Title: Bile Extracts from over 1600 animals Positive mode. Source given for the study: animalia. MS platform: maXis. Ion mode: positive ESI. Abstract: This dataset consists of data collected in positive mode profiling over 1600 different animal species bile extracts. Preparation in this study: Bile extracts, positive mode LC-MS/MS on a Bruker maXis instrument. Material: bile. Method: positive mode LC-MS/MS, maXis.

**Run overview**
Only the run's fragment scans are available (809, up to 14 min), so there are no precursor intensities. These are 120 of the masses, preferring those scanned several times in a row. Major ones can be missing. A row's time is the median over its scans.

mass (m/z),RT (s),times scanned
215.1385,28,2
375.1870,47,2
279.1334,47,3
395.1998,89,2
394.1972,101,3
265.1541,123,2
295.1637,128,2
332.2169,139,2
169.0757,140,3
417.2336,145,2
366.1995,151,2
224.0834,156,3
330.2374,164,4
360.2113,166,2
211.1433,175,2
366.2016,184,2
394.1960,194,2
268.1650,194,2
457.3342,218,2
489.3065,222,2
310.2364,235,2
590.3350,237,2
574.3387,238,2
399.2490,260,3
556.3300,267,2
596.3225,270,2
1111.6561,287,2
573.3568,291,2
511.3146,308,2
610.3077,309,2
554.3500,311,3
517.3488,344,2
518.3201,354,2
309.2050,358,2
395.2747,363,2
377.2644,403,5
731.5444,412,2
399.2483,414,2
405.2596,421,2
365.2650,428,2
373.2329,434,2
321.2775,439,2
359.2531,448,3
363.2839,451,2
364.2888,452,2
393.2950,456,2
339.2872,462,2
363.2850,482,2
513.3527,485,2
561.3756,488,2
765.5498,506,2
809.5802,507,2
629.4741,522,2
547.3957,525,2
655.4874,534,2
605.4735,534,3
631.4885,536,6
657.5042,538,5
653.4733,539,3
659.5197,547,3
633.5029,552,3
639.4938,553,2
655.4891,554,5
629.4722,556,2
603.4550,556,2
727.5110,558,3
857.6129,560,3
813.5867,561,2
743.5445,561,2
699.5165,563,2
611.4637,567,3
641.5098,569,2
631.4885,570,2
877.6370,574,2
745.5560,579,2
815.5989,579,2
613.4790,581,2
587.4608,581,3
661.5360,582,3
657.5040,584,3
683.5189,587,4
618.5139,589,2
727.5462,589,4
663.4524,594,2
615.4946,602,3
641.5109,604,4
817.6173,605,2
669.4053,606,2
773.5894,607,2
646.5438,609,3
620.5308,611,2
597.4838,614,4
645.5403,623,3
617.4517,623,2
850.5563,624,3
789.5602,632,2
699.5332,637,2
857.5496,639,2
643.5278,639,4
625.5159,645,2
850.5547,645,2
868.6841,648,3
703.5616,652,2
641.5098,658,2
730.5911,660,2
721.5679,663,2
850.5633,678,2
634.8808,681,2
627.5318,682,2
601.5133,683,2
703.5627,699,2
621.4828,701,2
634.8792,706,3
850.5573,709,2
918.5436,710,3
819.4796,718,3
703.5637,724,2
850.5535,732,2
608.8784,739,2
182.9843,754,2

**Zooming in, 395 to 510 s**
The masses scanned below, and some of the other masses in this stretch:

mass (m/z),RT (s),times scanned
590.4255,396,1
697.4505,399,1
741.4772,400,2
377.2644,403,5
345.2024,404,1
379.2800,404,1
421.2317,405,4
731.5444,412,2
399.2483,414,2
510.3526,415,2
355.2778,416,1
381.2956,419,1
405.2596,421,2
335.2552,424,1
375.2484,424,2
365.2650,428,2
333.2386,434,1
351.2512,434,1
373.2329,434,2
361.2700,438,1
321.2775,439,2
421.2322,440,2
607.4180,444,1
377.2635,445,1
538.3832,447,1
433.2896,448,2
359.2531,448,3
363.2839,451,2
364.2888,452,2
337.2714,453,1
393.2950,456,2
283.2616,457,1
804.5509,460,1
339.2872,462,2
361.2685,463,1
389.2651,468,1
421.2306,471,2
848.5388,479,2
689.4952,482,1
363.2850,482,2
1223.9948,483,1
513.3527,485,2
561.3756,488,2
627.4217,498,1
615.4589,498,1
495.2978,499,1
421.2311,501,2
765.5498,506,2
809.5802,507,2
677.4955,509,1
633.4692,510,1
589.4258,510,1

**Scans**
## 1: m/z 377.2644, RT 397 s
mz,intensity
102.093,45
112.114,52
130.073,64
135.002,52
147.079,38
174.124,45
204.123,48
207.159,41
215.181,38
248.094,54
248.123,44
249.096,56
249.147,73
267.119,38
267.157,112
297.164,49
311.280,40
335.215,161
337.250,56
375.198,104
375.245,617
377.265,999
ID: Ion formula probably C23H37O4+. This scan alone may not settle the call.

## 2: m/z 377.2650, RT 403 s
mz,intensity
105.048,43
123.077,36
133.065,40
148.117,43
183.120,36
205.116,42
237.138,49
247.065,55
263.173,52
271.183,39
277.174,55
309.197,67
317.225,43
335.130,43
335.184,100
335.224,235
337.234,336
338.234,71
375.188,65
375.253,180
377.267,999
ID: Ion formula probably C23H37O4+. This scan alone may not settle the call.

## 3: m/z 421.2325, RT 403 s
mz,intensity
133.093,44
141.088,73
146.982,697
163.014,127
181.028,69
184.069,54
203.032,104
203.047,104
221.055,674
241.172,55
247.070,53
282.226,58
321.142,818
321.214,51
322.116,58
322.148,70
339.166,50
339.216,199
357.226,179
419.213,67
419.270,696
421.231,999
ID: Assigned ions: 321.142 C12H27NaO6P+, 141.088 C6H14NaO2+. [M+Na]+ of C18H39O7P; best candidate, uncertain: Tri(butoxyethyl)phosphate, CCCCOCCOP(=O)(OCCOCCCC)OCCOCCCC.
Ranked candidates for C18H39O7P [M+Na]+: Tri(butoxyethyl)phosphate, CCCCOCCOP(=O)(OCCOCCCC)OCCOCCCC: 0.55; tris[2-(2-methylpropoxy)ethyl] phosphate, CC(C)COCCOP(=O)(OCCOCC(C)C)OCCOCC(C)C: 0.12; tris[2-[(2-methylpropan-2-yl)oxy]ethyl] phosphate, CC(C)(C)OCCOP(=O)(OCCOC(C)(C)C)OCCOC(C)(C)C: 0.07; something else: 0.26

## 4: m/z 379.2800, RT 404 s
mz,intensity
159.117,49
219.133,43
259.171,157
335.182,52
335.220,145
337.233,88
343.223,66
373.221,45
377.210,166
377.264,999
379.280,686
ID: Ion formula probably C23H39O4+. This scan alone may not settle the call. Much of the strong signal is not assigned to this ion.

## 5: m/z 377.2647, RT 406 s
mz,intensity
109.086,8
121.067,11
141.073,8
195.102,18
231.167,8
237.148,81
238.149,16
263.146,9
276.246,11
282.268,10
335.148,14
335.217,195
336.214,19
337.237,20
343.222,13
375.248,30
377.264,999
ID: Peaks explained: 335.217 C18H32NaO4+, 237.148 C14H21O3+, 195.102 C11H15O3+. Ion formula probably C21H38NaO4+.

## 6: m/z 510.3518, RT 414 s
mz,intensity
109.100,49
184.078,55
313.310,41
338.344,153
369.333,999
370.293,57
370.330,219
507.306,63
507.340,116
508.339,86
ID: Ion formula C25H53NO7P+; adduct and structure open.

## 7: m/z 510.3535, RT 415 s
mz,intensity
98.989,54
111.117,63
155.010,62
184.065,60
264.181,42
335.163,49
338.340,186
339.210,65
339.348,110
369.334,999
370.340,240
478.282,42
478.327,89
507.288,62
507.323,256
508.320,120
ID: Level 3: LPE 20:0 | C25H52NO7P | [M+H]+.

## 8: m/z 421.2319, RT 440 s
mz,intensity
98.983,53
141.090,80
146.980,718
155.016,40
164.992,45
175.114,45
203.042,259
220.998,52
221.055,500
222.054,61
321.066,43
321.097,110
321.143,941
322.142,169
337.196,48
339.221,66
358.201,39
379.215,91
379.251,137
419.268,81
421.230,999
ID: Assigned product ions: 321.143 C12H27NaO6P+, 146.980 C2H5NaO4P+. Likely formula C18H39O7P ([M+Na]+, ion C18H39NaO7P+).
Ranked candidates for C18H39O7P [M+Na]+: Tri(butoxyethyl)phosphate, CCCCOCCOP(=O)(OCCOCCCC)OCCOCCCC: 0.16; something else: 0.84

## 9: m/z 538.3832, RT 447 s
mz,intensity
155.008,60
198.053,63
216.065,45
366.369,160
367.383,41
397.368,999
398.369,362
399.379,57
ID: [M+H]+ of LPE 22:0, C27H56NO7P (rule-based lipid annotation).

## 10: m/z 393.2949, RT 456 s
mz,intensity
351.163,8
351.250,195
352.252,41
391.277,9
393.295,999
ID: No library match. Ranked ion formulas (unconfirmed): C19H41N2O6+, score 0.13. Losses from the precursor: C3H6 to 351.250.

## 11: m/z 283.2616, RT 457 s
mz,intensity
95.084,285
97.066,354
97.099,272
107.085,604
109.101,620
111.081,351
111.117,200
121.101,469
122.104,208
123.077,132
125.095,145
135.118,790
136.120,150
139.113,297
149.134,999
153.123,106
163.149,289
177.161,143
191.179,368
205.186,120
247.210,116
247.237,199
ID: Ion formula C18H35O2+; adduct and structure open. This scan alone may not settle the call.

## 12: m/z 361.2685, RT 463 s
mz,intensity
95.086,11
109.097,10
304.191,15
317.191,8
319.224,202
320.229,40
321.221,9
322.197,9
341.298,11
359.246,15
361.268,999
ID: Ion formula probably C21H38NaO3+. Another ion of the same compound would help confirm this.

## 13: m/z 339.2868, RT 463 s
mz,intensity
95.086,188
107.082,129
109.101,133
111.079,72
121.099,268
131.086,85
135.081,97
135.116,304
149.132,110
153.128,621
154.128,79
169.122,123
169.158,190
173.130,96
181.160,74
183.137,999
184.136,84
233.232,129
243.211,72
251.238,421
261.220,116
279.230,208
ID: Ion formula probably C21H39O3+. This scan alone may not settle the call.

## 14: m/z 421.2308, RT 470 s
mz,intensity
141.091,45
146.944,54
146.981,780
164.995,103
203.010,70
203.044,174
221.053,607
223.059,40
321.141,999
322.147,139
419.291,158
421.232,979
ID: Assigned ions: 321.141 C12H27NaO6P+, 146.981 C2H5NaO4P+. Likely formula C18H39O7P ([M+Na]+, ion C18H39NaO7P+). Likely class: Organic phosphoric acids and derivatives.
Ranked candidates for C18H39O7P [M+Na]+: Tri(butoxyethyl)phosphate, CCCCOCCOP(=O)(OCCOCCCC)OCCOCCCC: 0.17; something else: 0.83

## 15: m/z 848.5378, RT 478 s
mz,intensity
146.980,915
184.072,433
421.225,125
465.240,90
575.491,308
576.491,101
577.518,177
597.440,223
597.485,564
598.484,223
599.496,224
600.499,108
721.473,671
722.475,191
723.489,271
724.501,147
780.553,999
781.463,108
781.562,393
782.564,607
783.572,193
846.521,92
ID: Ion formula probably C45H80NNaO10P+. Another ion of the same compound would help confirm this.

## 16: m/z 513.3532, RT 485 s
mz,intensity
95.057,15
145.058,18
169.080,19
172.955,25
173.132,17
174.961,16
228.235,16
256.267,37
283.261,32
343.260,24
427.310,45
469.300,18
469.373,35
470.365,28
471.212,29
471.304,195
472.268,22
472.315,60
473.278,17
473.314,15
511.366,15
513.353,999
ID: Peaks explained: 471.304 C27H44NaO5+, 283.261 C18H35O2+. Ion formula probably C30H50NaO5+.

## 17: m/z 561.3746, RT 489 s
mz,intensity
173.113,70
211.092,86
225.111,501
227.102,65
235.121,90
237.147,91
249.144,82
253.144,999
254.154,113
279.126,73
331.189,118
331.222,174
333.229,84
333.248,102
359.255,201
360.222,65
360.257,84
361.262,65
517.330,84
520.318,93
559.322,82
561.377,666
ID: Ion formula probably C31H54NaO7+. This scan alone may not settle the call.

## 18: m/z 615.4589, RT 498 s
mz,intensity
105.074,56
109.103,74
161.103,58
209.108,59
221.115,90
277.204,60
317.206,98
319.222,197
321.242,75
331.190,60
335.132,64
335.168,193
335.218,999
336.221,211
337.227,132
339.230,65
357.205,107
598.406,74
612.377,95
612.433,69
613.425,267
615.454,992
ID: Fragment formulas: 321.242 C20H33O3+, 319.222 C18H32NaO3+, 317.206 C18H30NaO3+. Ion formula probably C36H64NaO6+.

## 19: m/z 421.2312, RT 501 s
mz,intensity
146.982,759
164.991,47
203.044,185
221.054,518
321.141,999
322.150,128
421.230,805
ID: Likely formula C18H39O7P ([M+Na]+, ion C18H39NaO7P+). Likely class: Organic phosphoric acids and derivatives.
Ranked candidates for C18H39O7P [M+Na]+: Tri(butoxyethyl)phosphate, CCCCOCCOP(=O)(OCCOCCCC)OCCOCCCC: 0.17; something else: 0.83

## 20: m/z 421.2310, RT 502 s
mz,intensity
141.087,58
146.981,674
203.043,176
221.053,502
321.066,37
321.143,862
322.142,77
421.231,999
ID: Assigned product ions: 321.143 C12H27NaO6P+, 146.981 C2H5NaO4P+. Likely formula C18H39O7P ([M+Na]+, ion C18H39NaO7P+).
Ranked candidates for C18H39O7P [M+Na]+: Tri(butoxyethyl)phosphate, CCCCOCCOP(=O)(OCCOCCCC)OCCOCCCC: 0.17; something else: 0.83

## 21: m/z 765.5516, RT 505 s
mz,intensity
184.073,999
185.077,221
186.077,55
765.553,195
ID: Tentatively the lipid SM 38:6;O3 (C43H77N2O7P, [M+H]+). This scan alone may not settle the call.

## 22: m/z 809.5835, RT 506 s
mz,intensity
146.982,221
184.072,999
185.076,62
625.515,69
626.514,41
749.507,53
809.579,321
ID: Ion formula probably C45H82N2O8P+. This scan alone may not settle the call.

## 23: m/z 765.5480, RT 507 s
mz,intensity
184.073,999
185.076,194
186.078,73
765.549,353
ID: Tentatively the lipid SM 38:6;O3 (C43H77N2O7P, [M+H]+). This scan alone may not settle the call.

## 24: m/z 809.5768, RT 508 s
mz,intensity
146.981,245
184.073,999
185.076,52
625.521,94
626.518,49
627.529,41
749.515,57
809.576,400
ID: Ion formula probably C45H82N2O8P+. This scan alone may not settle the call.

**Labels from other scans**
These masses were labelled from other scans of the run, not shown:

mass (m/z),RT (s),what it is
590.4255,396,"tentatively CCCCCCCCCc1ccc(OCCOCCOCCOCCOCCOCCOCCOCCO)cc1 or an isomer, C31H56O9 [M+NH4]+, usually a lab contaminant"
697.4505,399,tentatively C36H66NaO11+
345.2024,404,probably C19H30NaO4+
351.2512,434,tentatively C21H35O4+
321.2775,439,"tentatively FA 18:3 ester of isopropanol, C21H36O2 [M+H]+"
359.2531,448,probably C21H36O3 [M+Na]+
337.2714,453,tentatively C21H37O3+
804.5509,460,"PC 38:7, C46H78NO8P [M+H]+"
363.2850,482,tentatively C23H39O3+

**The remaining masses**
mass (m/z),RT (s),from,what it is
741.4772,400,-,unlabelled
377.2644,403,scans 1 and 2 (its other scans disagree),tentatively C23H37O4+
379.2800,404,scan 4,tentatively C23H39O4+ (the spectrum may be mixed)
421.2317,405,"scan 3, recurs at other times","tentatively Tri(butoxyethyl)phosphate, C18H39O7P [M+Na]+, usually a lab contaminant (perhaps background, or a peak's tail)"
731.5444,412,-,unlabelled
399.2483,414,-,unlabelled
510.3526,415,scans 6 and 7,"LPE 20:0, C25H52NO7P [M+H]+"
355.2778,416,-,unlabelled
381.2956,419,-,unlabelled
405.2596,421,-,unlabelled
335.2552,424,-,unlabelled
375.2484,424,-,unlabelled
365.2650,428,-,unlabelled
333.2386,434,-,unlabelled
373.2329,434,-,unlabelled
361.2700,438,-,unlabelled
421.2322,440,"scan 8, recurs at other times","probably C18H39O7P [M+Na]+ (perhaps background, or a peak's tail)"
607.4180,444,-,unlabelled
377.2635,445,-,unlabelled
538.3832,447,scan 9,"LPE 22:0, C27H56NO7P [M+H]+"
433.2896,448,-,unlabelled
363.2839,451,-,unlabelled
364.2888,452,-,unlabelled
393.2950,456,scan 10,unlabelled
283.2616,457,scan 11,probably C18H35O2+
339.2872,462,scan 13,tentatively C21H39O3+
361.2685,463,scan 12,tentatively C21H38NaO3+
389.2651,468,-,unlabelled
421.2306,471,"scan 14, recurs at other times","probably C18H39O7P [M+Na]+ (perhaps background, or a peak's tail)"
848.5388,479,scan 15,tentatively C45H80NNaO10P+
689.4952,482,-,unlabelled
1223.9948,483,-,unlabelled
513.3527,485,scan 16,tentatively C30H50NaO5+
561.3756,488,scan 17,tentatively C31H54NaO7+
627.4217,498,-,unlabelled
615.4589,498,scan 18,tentatively C36H64NaO6+
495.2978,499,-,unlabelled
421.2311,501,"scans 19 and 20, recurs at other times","probably C18H39O7P [M+Na]+ (perhaps background, or a peak's tail)"
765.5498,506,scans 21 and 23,"tentatively SM 38:6;O3, C43H77N2O7P [M+H]+"
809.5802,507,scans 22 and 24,tentatively C45H82N2O8P+
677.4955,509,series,"likely a PEG-type polymer or detergent, one of a series with steps of C2H4O"
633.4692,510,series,"likely a PEG-type polymer or detergent, one of a series with steps of C2H4O"
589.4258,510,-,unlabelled